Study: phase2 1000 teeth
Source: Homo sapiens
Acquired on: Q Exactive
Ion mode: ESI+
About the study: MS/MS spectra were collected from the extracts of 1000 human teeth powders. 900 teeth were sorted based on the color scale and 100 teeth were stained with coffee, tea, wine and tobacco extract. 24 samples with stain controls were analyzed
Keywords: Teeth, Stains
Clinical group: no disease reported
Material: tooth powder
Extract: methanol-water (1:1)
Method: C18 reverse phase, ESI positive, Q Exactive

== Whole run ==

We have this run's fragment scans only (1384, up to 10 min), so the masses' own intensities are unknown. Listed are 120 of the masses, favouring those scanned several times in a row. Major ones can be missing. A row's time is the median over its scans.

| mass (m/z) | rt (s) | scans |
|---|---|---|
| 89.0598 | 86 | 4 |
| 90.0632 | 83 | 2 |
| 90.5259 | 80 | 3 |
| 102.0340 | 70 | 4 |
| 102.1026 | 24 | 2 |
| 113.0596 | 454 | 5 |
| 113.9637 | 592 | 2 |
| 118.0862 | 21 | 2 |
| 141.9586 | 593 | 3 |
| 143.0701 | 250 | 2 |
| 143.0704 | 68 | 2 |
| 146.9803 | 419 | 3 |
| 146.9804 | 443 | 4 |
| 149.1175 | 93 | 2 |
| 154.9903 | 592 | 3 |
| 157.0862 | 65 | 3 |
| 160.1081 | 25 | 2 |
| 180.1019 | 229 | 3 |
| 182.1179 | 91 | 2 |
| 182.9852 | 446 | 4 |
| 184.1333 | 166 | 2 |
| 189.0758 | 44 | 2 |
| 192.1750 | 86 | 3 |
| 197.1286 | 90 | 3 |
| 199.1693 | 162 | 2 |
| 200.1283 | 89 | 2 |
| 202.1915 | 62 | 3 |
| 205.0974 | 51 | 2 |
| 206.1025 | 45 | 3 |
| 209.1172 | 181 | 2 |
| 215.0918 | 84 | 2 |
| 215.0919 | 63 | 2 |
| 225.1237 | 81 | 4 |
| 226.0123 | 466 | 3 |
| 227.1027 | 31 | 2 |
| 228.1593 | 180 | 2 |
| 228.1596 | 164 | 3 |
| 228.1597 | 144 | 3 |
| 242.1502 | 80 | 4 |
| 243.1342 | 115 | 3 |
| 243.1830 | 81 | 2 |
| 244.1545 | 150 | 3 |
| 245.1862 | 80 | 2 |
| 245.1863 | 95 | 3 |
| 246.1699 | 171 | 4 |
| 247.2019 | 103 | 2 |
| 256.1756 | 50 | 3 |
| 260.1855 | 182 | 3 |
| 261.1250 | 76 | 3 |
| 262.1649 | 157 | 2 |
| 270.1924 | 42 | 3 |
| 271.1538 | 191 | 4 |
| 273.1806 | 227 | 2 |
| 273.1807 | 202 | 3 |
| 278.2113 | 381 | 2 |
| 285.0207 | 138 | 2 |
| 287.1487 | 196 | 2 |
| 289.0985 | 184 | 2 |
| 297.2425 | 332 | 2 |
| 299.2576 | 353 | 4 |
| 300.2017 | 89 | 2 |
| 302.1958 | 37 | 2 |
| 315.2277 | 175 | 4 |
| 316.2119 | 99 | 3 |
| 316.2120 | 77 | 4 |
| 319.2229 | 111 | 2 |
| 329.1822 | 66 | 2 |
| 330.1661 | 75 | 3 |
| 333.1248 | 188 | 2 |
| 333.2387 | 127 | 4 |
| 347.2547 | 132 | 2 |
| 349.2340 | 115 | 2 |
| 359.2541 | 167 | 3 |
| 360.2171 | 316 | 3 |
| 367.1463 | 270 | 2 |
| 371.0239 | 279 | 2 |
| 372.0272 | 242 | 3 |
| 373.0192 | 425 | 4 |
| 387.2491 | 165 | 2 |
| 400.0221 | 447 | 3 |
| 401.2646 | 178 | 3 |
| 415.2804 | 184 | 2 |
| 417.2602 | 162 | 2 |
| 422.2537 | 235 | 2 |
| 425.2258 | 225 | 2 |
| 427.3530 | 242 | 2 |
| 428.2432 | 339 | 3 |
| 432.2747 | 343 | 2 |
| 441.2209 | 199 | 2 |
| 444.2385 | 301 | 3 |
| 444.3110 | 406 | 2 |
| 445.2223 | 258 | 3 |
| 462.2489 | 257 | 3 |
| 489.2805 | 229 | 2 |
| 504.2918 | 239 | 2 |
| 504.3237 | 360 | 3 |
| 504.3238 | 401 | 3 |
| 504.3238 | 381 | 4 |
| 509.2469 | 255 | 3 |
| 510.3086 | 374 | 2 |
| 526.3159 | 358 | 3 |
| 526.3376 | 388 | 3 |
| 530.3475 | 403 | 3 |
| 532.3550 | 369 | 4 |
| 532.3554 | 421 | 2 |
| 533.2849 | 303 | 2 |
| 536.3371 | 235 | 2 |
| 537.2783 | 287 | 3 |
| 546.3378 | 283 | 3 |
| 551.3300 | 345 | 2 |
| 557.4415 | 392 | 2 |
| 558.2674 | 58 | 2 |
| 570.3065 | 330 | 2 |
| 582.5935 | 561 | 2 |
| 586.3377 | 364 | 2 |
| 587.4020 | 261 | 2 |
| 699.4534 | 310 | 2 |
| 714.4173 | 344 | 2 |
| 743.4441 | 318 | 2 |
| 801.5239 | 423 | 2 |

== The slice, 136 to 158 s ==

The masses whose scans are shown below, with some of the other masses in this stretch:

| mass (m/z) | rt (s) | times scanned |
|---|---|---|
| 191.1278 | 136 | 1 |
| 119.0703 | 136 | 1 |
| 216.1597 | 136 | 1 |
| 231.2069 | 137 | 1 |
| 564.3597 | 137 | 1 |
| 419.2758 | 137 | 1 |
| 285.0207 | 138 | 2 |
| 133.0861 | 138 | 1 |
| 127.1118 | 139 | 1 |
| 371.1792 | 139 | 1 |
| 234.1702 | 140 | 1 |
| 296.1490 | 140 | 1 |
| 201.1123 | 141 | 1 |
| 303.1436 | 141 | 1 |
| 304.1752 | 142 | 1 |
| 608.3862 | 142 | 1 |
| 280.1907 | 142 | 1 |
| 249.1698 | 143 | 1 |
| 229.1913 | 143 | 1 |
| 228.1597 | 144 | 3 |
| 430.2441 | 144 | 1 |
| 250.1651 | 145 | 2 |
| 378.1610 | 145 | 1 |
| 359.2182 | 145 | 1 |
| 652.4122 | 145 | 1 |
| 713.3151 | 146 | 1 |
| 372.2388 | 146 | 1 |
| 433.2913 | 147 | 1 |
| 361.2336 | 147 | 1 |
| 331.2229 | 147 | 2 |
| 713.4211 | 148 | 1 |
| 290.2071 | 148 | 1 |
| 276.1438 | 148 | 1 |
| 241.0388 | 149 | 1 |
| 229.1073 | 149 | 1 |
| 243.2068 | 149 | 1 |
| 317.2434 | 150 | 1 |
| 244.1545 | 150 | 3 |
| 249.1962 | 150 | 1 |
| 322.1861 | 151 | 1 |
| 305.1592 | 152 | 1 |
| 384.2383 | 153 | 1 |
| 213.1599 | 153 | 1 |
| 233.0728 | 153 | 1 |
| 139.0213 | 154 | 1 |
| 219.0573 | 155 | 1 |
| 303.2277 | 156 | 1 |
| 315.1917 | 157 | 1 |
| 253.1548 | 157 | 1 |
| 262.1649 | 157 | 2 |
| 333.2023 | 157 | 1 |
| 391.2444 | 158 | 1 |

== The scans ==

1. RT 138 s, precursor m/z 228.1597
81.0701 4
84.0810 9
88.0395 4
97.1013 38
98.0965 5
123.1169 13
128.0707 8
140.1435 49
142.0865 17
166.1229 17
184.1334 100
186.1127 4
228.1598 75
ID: The ion is C12H22NO3+. Estimated probability 0.99.
Fragment ions: 84.0810 = C5H10N+ (C7H12O3 lost) | 97.1013 = C7H13+ (C5H9NO3 lost) | 98.0965 = C6H12N+ (C6H10O3 lost) | 123.1169 = C9H15+ (C3H7NO3 lost) | 128.0707 = C6H10NO2+ (C6H12O lost) | 140.1435 = C9H18N+ (C3H4O3 lost) | 142.0865 = C7H12NO2+ (C5H10O lost) | 166.1229 = C10H16NO+ (C2H6O2 lost) | 184.1334 = C10H18NO2+ (C2H4O lost) | 186.1127 = C9H16NO3+ (C3H6 lost) | 228.1598 = precursor

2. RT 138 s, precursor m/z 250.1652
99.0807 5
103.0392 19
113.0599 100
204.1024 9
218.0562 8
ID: Likely formula C11H20O5 ([M+NH4]+, ion C11H24NO5+). Estimated probability 0.77.
Fragment ions: 99.0807 = C6H11O+ (C5H13NO4 lost) | 103.0392 = C4H7O3+ (C7H17NO2 lost) | 113.0599 = C6H9O2+

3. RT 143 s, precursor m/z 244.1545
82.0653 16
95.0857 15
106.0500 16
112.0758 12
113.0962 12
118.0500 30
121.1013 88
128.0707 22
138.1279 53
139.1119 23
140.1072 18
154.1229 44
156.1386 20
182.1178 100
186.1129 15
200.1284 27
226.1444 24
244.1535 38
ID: The ion is C12H22NO4+. Estimated probability 1.00.
Fragment ions: 82.0653 = C5H8N+ (C7H14O4 lost) | 95.0857 = C7H11+ (C5H11NO4 lost) | 106.0500 = C3H8NO3+ (C9H14O lost) | 112.0758 = C6H10NO+ (C6H12O3 lost) | 113.0962 = C7H13O+ (C5H9NO3 lost) | 118.0500 = C4H8NO3+ (C8H14O lost) | 121.1013 = C9H13+ (C3H9NO4 lost) | 128.0707 = C6H10NO2+ (C6H12O2 lost) | 138.1279 = C9H16N+ (C3H6O4 lost) | 139.1119 = C9H15O+ (C3H7NO3 lost) | 140.1072 = C8H14NO+ (C4H8O3 lost) | 154.1229 = C9H16NO+ (C3H6O3 lost) | 156.1386 = C9H18NO+ (C3H4O3 lost) | 182.1178 = C10H16NO2+ (C2H6O2 lost) | 186.1129 = C9H16NO3+ (C3H6O lost) | 200.1284 = C10H18NO3+ (C2H4O lost) | 226.1444 = C12H20NO3+ (H2O lost) | 244.1535 = precursor

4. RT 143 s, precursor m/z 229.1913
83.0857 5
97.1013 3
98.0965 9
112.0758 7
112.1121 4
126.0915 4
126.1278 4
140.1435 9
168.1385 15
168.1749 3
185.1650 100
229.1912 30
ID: Likely formula C12H24N2O2 ([M+H]+, ion C12H25N2O2+). Estimated probability 0.81.
Fragment ions: 83.0857 = C6H11+ (C6H14N2O2 lost) | 98.0965 = C6H12N+ (C6H13NO2 lost) | 112.0758 = C6H10NO+ (C6H15NO lost) | 126.1278 = C8H16N+ (C4H9NO2 lost) | 140.1435 = C9H18N+ (C3H7NO2 lost) | 168.1385 = C10H18NO+ (C2H7NO lost) | 185.1650 = C10H21N2O+ (C2H4O lost) | 229.1912 = precursor

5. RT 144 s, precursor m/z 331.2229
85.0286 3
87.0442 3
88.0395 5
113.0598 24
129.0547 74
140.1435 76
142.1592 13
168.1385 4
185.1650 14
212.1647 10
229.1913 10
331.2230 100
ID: Tentative composition C16H31N2O5+. Estimated probability 0.51.
Fragment ions: 85.0286 = C4H5O2+ | 88.0395 = C3H6NO2+ | 113.0598 = C6H9O2+ | 129.0547 = C6H9O3+ | 140.1435 = C9H18N+ (C7H13NO5 lost) | 142.1592 = C9H20N+ (C7H11NO5 lost) | 168.1385 = C10H18NO+ (C6H13NO4 lost) | 185.1650 = C10H21N2O+ (C6H10O4 lost) | 212.1647 = C12H22NO2+ (C4H9NO3 lost) | 229.1913 = C12H25N2O2+ (C4H6O3 lost) | 331.2230 = precursor

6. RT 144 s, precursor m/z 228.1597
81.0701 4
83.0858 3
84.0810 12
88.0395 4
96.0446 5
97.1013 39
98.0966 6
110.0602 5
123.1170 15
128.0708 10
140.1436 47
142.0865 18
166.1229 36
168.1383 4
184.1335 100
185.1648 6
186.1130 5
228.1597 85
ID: The ion is C12H22NO3+. Estimated probability 0.99.
Fragment ions: 84.0810 = C5H10N+ (C7H12O3 lost) | 96.0446 = C5H6NO+ (C7H16O2 lost) | 97.1013 = C7H13+ (C5H9NO3 lost) | 98.0966 = C6H12N+ (C6H10O3 lost) | 110.0602 = C6H8NO+ (C6H14O2 lost) | 123.1170 = C9H15+ (C3H7NO3 lost) | 128.0708 = C6H10NO2+ (C6H12O lost) | 140.1436 = C9H18N+ (C3H4O3 lost) | 142.0865 = C7H12NO2+ (C5H10O lost) | 166.1229 = C10H16NO+ (C2H6O2 lost) | 168.1383 = C10H18NO+ (C2H4O2 lost) | 184.1335 = C10H18NO2+ (C2H4O lost) | 186.1130 = C9H16NO3+ (C3H6 lost) | 228.1597 = precursor

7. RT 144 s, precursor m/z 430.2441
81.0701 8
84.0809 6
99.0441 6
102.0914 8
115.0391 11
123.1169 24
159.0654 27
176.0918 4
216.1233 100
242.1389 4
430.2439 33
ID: [M+H]+ of C21H35NO8, probably COC(=O)CCC(=O)OCCN1C(C)(C)CC(OC(=O)CCC(=O)OC)CC1(C)C. Estimated probability 0.78. Class: Carboxylic acids and derivatives.
Structure candidates for C21H35NO8 [M+H]+, most likely first: COC(=O)CCC(=O)OCCN1C(C)(C)CC(OC(=O)CCC(=O)OC)CC1(C)C, p=78% | not listed, p=22%
Fragment ions: 81.0701 = C6H9+ | 84.0809 = C5H10N+ tetrahydropyridinium (piperidine type) | 99.0441 = C5H7O2+ | 102.0914 = C5H12NO+ | 115.0391 = C5H7O3+ | 123.1169 = C9H15+ | 159.0654 = C7H11O4+ | 176.0918 = C7H14NO4+ | 216.1233 = C10H18NO4+ | 242.1389 = C12H20NO4+ (C9H16O4 lost) | 430.2439 = precursor

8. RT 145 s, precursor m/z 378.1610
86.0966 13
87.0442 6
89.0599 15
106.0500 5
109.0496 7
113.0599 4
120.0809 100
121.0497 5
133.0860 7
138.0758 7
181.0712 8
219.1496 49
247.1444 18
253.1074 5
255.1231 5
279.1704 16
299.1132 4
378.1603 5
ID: Low-mass fragments fit 133.0860 C6H13O3+, 120.0809 C8H10N+, 109.0496 C3H9O4+, 106.0500 C3H8NO3+, 89.0599 C4H9O2+, 87.0442 C4H7O2+, 86.0966 C5H12N+. Possible markers: 120.0809 (phenylalanine immonium), 89.0599 (polyethylene glycol unit).

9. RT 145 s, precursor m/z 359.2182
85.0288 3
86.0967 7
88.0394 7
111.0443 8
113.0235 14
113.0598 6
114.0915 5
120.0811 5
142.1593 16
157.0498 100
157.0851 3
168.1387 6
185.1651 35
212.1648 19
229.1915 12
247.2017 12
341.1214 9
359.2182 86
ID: Low-mass fragments fit 168.1387 C10H18NO+, 142.1593 C9H20N+, 114.0915 C6H12NO+, 113.0235 C5H5O3+, 111.0443 C6H7O2+, 88.0394 C3H6NO2+, 86.0967 C5H12N+.

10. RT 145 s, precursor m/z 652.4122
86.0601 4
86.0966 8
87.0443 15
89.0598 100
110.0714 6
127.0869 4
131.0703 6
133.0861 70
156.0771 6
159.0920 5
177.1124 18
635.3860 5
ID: Tentative composition C28H62NO15+. Estimated probability 0.90. Class: Organooxygen compounds.
Fragment ions: 87.0443 = C4H7O2+ | 89.0598 = C4H9O2+ | 131.0703 = C6H11O3+ | 133.0861 = C6H13O3+ | 177.1124 = C8H17O4+ | 635.3860 = C28H59O15+ (NH3 lost)

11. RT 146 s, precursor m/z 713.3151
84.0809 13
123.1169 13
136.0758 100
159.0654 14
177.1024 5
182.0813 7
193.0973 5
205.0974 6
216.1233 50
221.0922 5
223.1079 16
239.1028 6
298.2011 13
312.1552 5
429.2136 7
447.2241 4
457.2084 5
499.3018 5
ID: Likely formula C34H44N6O11 ([M+H]+, ion C34H45N6O11+). Estimated probability 0.90. Class: Polypeptides.
Structure candidates for C34H44N6O11 [M+H]+, most likely first: CC(C)CC(NC(=O)C1CCC(=O)N1)C(=O)NC(CO)C(=O)NC(Cc1ccc(O)cc1)C(=O)NCC(=O)NC(Cc1ccc(O)cc1)C(=O)O (in silico), p=14% | CCC(C)C(NC(=O)C1CCC(=O)N1)C(=O)NC(CO)C(=O)NC(Cc1ccc(O)cc1)C(=O)NCC(=O)NC(Cc1ccc(O)cc1)C(=O)O (in silico), p=4% | not listed, p=82%
Fragment ions: 84.0809 = C5H10N+ | 123.1169 = C9H15+ | 136.0758 = C8H10NO+ | 159.0654 = C7H11O4+ | 177.1024 = C10H13N2O+ | 182.0813 = C9H12NO3+ | 193.0973 = C10H13N2O2+ | 205.0974 = C11H13N2O2+ | 216.1233 = C10H18NO4+ | 221.0922 = C11H13N2O3+ | 223.1079 = C11H15N2O3+ | 239.1028 = C11H15N2O4+ | 298.2011 = C16H28NO4+ | 312.1552 = C14H22N3O5+

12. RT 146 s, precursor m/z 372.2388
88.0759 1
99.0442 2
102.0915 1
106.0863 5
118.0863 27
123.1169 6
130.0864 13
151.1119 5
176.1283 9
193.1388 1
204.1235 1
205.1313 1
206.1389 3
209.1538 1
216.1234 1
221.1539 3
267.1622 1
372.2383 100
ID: Tentative composition C19H34NO6+. Estimated probability 0.65.
Fragment ions: 88.0759 = C4H10NO+ | 99.0442 = C5H7O2+ | 102.0915 = C5H12NO+ | 106.0863 = C4H12NO2+ | 118.0863 = C5H12NO2+ | 123.1169 = C9H15+ | 130.0864 = C6H12NO2+ | 151.1119 = C10H15O+ | 176.1283 = C8H18NO3+ (C11H16O3 lost) | 206.1389 = C9H20NO4+ (C10H14O2 lost) | 209.1538 = C13H21O2+ (C6H13NO4 lost) | 216.1234 = C10H18NO4+ (C9H16O2 lost) | 221.1539 = C14H21O2+ (C5H13NO4 lost) | 372.2383 = precursor

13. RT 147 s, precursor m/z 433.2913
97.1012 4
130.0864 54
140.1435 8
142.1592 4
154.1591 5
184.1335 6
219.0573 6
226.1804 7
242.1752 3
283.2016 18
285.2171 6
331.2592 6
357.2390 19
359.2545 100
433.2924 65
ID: Tentative composition C21H41N2O7+. Estimated probability 0.63.
Fragment ions: 130.0864 = C6H12NO2+ | 140.1435 = C9H18N+ | 154.1591 = C10H20N+ | 184.1335 = C10H18NO2+ | 226.1804 = C13H24NO2+ | 283.2016 = C15H27N2O3+ (C6H14O4 lost) | 285.2171 = C15H29N2O3+ (C6H12O4 lost) | 331.2592 = C17H35N2O4+ (C4H6O3 lost) | 357.2390 = C18H33N2O5+ (C3H8O2 lost) | 359.2545 = C18H35N2O5+ (C3H6O2 lost) | 433.2924 = precursor

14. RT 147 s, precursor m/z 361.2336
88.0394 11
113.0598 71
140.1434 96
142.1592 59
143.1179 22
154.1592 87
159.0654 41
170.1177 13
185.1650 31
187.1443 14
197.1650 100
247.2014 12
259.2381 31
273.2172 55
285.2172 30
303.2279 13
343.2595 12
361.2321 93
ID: Tentative composition C17H33N2O6+. Estimated probability 0.57.
Fragment ions: 88.0394 = C3H6NO2+ | 113.0598 = C6H9O2+ | 140.1434 = C9H18N+ | 142.1592 = C9H20N+ | 143.1179 = C7H15N2O+ | 154.1592 = C10H20N+ | 159.0654 = C7H11O4+ | 170.1177 = C9H16NO2+ (C8H17NO4 lost) | 185.1650 = C10H21N2O+ (C7H12O5 lost) | 187.1443 = C9H19N2O2+ (C8H14O4 lost) | 197.1650 = C11H21N2O+ (C6H12O5 lost) | 247.2014 = C12H27N2O3+ (C5H6O3 lost) | 259.2381 = C14H31N2O2+ (C3H2O4 lost) | 273.2172 = C14H29N2O3+ (C3H4O3 lost) | 285.2172 = C15H29N2O3+ (C2H4O3 lost) | 303.2279 = C15H31N2O4+ (C2H2O2 lost) | 361.2321 = precursor

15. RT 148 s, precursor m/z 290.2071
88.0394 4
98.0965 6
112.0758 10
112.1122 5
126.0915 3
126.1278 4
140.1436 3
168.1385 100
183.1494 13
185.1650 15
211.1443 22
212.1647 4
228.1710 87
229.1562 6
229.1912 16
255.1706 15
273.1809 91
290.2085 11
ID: The ion is C13H28N3O4+. Estimated probability 0.97. Class: Carboxylic acids and derivatives.
Fragment ions: 98.0965 = C6H12N+ (C7H16N2O4 lost) | 112.0758 = C6H10NO+ (C7H18N2O3 lost) | 112.1122 = C7H14N+ (C6H14N2O4 lost) | 168.1385 = C10H18NO+ (C3H10N2O3 lost) | 183.1494 = C10H19N2O+ (C3H9NO3 lost) | 185.1650 = C10H21N2O+ (C3H7NO3 lost) | 211.1443 = C11H19N2O2+ | 228.1710 = C11H22N3O2+ (C2H6O2 lost) | 229.1912 = C12H25N2O2+ (CH3NO2 lost) | 255.1706 = C13H23N2O3+ (H2O + NH3 lost) | 273.1809 = C13H25N2O4+ (NH3 lost) | 290.2085 = precursor

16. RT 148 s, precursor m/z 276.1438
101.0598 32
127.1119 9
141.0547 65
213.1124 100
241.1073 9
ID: Tentative composition C12H22NO6+. Estimated probability 0.85.
Fragment ions: 101.0598 = C5H9O2+ (C7H13NO4 lost) | 127.1119 = C8H15O+ (C4H7NO5 lost) | 141.0547 = C7H9O3+ (C5H13NO3 lost) | 213.1124 = C11H17O4+ (CH5NO2 lost) | 241.1073 = C12H17O5+ (H2O + NH3 lost)

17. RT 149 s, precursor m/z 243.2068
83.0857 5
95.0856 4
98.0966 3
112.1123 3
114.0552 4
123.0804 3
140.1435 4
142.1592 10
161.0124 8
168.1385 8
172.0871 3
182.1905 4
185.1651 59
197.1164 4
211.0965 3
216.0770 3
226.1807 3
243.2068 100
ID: Tentative composition C13H27N2O2+. Estimated probability 0.63.
Fragment ions: 83.0857 = C6H11+ (C7H16N2O2 lost) | 95.0856 = C7H11+ (C6H16N2O2 lost) | 98.0966 = C6H12N+ (C7H15NO2 lost) | 112.1123 = C7H14N+ (C6H13NO2 lost) | 114.0552 = C5H8NO2+ (C8H19N lost) | 123.0804 = C8H11O+ | 140.1435 = C9H18N+ (C4H9NO2 lost) | 142.1592 = C9H20N+ (C4H7NO2 lost) | 168.1385 = C10H18NO+ (C3H9NO lost) | 182.1905 = C12H24N+ (CH3NO2 lost) | 185.1651 = C10H21N2O+ (C3H6O lost) | 226.1807 = C13H24NO2+ (NH3 lost) | 243.2068 = precursor

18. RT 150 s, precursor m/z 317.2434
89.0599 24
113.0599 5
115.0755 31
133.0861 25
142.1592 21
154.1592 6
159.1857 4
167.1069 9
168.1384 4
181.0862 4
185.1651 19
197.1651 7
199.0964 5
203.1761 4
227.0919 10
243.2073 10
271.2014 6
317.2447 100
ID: Tentative composition C16H33N2O4+. Estimated probability 0.63.
Fragment ions: 113.0599 = C6H9O2+ | 115.0755 = C6H11O2+ | 142.1592 = C9H20N+ (C7H13NO4 lost) | 154.1592 = C10H20N+ (C6H13NO4 lost) | 159.1857 = C9H23N2+ (C7H10O4 lost) | 167.1069 = C10H15O2+ | 168.1384 = C10H18NO+ (C6H15NO3 lost) | 185.1651 = C10H21N2O+ (C6H12O3 lost) | 197.1651 = C11H21N2O+ (C5H12O3 lost) | 203.1761 = C10H23N2O2+ (C6H10O2 lost) | 243.2073 = C13H27N2O2+ (C3H6O2 lost) | 271.2014 = C14H27N2O3+ (C2H6O lost) | 317.2447 = precursor

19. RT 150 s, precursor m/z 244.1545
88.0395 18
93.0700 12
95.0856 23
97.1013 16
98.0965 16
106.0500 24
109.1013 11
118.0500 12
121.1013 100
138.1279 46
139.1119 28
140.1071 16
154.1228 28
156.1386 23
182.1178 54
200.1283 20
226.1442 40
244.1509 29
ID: The ion is C12H22NO4+. Estimated probability 1.00.
Fragment ions: 88.0395 = C3H6NO2+ (C9H16O2 lost) | 93.0700 = C7H9+ (C5H13NO4 lost) | 95.0856 = C7H11+ (C5H11NO4 lost) | 97.1013 = C7H13+ (C5H9NO4 lost) | 98.0965 = C6H12N+ (C6H10O4 lost) | 106.0500 = C3H8NO3+ (C9H14O lost) | 109.1013 = C8H13+ (C4H9NO4 lost) | 118.0500 = C4H8NO3+ (C8H14O lost) | 121.1013 = C9H13+ (C3H9NO4 lost) | 138.1279 = C9H16N+ (C3H6O4 lost) | 139.1119 = C9H15O+ (C3H7NO3 lost) | 140.1071 = C8H14NO+ (C4H8O3 lost) | 154.1228 = C9H16NO+ (C3H6O3 lost) | 156.1386 = C9H18NO+ (C3H4O3 lost) | 182.1178 = C10H16NO2+ (C2H6O2 lost) | 200.1283 = C10H18NO3+ (C2H4O lost) | 226.1442 = C12H20NO3+ (H2O lost)

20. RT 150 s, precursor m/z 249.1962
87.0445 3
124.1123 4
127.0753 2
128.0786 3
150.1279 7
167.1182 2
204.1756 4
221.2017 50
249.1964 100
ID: Likely formula C15H24N2O ([M+H]+, ion C15H25N2O+). Estimated probability 0.84.
Structure candidates for C15H24N2O [M+H]+, most likely first: 3-hexyl-3-methyl-1,4,4a,8a-tetrahydroquinoxalin-2-one, CCCCCCC1(C)NC2C=CC=CC2NC1=O, p=8% | O=C1C(NC2CC2)CCCN1CC1CC=CCC1, p=4% | O=CN1CC=CCC1C1CCC2CCCCN2C1 (in silico), p=4% | not listed, p=84%
Fragment ions: 124.1123 = C8H14N+ (C7H11NO lost) | 150.1279 = C10H16N+ (C5H9NO lost) | 204.1756 = C14H22N+ (CH3NO lost) | 221.2017 = C14H25N2+ (CO lost) | 249.1964 = precursor

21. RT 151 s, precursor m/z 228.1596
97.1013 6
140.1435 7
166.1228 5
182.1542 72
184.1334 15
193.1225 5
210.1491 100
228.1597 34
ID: The ion is C12H22NO3+. Estimated probability 1.00.
Fragment ions: 97.1013 = C7H13+ (C5H9NO3 lost) | 140.1435 = C9H18N+ (C3H4O3 lost) | 166.1228 = C10H16NO+ (C2H6O2 lost) | 182.1542 = C11H20NO+ (CH2O2 lost) | 184.1334 = C10H18NO2+ (C2H4O lost) | 193.1225 = C12H17O2+ (H2O + NH3 lost) | 210.1491 = C12H20NO2+ (H2O lost) | 228.1597 = precursor

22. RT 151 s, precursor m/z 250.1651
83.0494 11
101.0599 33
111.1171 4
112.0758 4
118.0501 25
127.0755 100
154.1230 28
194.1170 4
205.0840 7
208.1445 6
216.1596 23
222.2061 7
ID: The ion is C11H24NO5+. Estimated probability 0.94.
Fragment ions: 83.0494 = C5H7O+ | 101.0599 = C5H9O2+ (C6H15NO3 lost) | 111.1171 = C8H15+ (C3H9NO5 lost) | 127.0755 = C7H11O2+ | 154.1230 = C9H16NO+

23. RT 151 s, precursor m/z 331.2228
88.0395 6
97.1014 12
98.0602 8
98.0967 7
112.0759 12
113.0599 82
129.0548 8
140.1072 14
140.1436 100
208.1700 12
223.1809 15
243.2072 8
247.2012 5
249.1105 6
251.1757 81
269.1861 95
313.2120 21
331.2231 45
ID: Likely formula C16H30N2O5 ([M+H]+, ion C16H31N2O5+). Estimated probability 0.94.
Fragment ions: 88.0395 = C3H6NO2+ | 97.1014 = C7H13+ | 98.0602 = C5H8NO+ | 98.0967 = C6H12N+ | 112.0759 = C6H10NO+ | 113.0599 = C6H9O2+ | 129.0548 = C6H9O3+ | 140.1072 = C8H14NO+ (C8H17NO4 lost) | 140.1436 = C9H18N+ (C7H13NO5 lost) | 208.1700 = C13H22NO+ (C3H9NO4 lost) | 223.1809 = C13H23N2O+ (C3H8O4 lost) | 243.2072 = C13H27N2O2+ (C3H4O3 lost) | 247.2012 = C12H27N2O3+ (C4H4O2 lost) | 251.1757 = C14H23N2O2+ | 269.1861 = C14H25N2O3+ (C2H6O2 lost) | 313.2120 = C16H29N2O4+ (H2O lost) | 331.2231 = precursor

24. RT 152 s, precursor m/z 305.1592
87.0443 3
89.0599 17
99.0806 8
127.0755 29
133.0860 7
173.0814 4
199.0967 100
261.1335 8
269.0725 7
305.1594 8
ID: Tentative composition C14H25O7+. Estimated probability 0.82.
Fragment ions: 89.0599 = C4H9O2+ | 99.0806 = C6H11O+ | 127.0755 = C7H11O2+ (C7H14O5 lost) | 133.0860 = C6H13O3+ (C8H12O4 lost) | 199.0967 = C10H15O4+ (C4H10O3 lost) | 261.1335 = C12H21O6+ (C2H4O lost) | 305.1594 = precursor

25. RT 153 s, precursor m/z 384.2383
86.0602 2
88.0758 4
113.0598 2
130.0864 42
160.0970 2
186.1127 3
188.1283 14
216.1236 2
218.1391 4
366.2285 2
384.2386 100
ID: The ion is C20H34NO6+. Estimated probability 0.96.
Fragment ions: 86.0602 = C4H8NO+ | 88.0758 = C4H10NO+ | 113.0598 = C6H9O2+ | 130.0864 = C6H12NO2+ | 186.1127 = C9H16NO3+ (C11H18O3 lost) | 188.1283 = C9H18NO3+ (C11H16O3 lost) | 216.1236 = C10H18NO4+ (C10H16O2 lost) | 218.1391 = C10H20NO4+ (C10H14O2 lost) | 366.2285 = C20H32NO5+ (H2O lost) | 384.2386 = precursor

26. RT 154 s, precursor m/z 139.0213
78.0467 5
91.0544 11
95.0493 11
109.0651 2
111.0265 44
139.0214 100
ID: The ion is C7H7OS+. Estimated probability 0.99.
Fragment ions: 78.0467 = C6H6+• | 91.0544 = C7H7+ (OS lost) | 95.0493 = C6H7O+ (CS lost) | 111.0265 = C6H7S+ (CO lost) | 139.0214 = precursor

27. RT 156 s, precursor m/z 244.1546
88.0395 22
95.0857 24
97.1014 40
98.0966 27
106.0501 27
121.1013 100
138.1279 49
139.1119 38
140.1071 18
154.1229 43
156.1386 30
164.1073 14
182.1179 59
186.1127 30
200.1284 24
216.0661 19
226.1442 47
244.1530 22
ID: The ion is C12H22NO4+. Estimated probability 1.00.
Fragment ions: 88.0395 = C3H6NO2+ (C9H16O2 lost) | 95.0857 = C7H11+ (C5H11NO4 lost) | 97.1014 = C7H13+ (C5H9NO4 lost) | 98.0966 = C6H12N+ (C6H10O4 lost) | 106.0501 = C3H8NO3+ (C9H14O lost) | 121.1013 = C9H13+ (C3H9NO4 lost) | 138.1279 = C9H16N+ (C3H6O4 lost) | 139.1119 = C9H15O+ (C3H7NO3 lost) | 140.1071 = C8H14NO+ (C4H8O3 lost) | 154.1229 = C9H16NO+ (C3H6O3 lost) | 156.1386 = C9H18NO+ (C3H4O3 lost) | 164.1073 = C10H14NO+ | 182.1179 = C10H16NO2+ (C2H6O2 lost) | 186.1127 = C9H16NO3+ (C3H6O lost) | 200.1284 = C10H18NO3+ (C2H4O lost) | 226.1442 = C12H20NO3+ (H2O lost) | 244.1530 = precursor

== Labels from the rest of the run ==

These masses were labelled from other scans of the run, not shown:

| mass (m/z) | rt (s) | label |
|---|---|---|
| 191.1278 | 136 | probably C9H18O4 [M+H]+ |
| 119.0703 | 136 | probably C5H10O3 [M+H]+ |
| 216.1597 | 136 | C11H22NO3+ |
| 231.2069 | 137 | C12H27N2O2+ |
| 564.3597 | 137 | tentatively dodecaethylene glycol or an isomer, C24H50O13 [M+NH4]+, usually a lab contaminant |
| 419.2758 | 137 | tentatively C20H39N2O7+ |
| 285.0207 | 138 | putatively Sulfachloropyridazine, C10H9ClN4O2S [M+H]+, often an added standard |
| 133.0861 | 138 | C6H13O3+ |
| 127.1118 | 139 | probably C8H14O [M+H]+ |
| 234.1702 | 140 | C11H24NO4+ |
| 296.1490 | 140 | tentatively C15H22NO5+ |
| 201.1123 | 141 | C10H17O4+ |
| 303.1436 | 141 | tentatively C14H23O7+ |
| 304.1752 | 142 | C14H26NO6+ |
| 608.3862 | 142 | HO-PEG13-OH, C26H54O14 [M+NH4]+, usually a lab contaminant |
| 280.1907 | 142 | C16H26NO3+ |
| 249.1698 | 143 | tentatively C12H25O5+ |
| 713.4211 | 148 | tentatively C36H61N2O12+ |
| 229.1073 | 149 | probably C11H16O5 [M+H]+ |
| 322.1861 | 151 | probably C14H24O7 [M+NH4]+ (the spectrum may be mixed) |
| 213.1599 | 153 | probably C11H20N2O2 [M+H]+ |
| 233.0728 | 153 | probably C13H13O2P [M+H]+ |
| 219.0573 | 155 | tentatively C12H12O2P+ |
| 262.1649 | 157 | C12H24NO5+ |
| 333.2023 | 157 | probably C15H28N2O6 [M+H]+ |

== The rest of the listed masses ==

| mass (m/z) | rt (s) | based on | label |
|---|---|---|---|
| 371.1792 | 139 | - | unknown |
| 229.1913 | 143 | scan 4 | probably C12H24N2O2 [M+H]+ |
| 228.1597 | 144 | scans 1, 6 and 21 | C12H22NO3+ |
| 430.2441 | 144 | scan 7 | likely COC(=O)CCC(=O)OCCN1C(C)(C)CC(OC(=O)CCC(=O)OC)CC1(C)C, C21H35NO8 [M+H]+, usually a lab contaminant |
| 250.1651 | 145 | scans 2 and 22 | probably C11H20O5 [M+NH4]+ |
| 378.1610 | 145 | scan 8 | unknown |
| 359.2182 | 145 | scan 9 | unknown |
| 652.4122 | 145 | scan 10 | tentatively C28H62NO15+ |
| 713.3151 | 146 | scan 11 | probably C34H44N6O11 [M+H]+ |
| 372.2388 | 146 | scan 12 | tentatively C19H34NO6+ |
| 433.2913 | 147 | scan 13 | tentatively C21H41N2O7+ |
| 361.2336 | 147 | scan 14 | tentatively C17H33N2O6+ |
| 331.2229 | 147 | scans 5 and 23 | probably C16H30N2O5 [M+H]+ |
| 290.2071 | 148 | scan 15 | C13H28N3O4+ |
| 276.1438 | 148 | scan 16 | tentatively C12H22NO6+ |
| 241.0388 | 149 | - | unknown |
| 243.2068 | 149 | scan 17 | tentatively C13H27N2O2+ |
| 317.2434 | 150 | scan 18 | tentatively C16H33N2O4+ |
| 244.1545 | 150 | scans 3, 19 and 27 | C12H22NO4+ |
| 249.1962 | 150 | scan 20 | probably C15H24N2O [M+H]+ |
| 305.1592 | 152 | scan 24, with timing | probably [M+H]+ of the molecule that gives 322.1861 (C14H24O7) |
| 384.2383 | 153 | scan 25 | C20H34NO6+ |
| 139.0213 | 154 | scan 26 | C7H7OS+ |
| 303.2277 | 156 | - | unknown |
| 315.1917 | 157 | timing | probably [M+H-H2O]+ of the molecule that gives 333.2023 (C15H28N2O6) |
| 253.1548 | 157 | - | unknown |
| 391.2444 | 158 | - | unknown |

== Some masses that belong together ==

- At 151 s, 2 masses probably come from one molecule, C14H24O7: 322.1861 [M+NH4]+ and 305.1592 [M+H]+.
- At 157 s, 2 masses probably come from one molecule, C15H28N2O6: 333.2023 [M+H]+ and 315.1917 [M+H-H2O]+.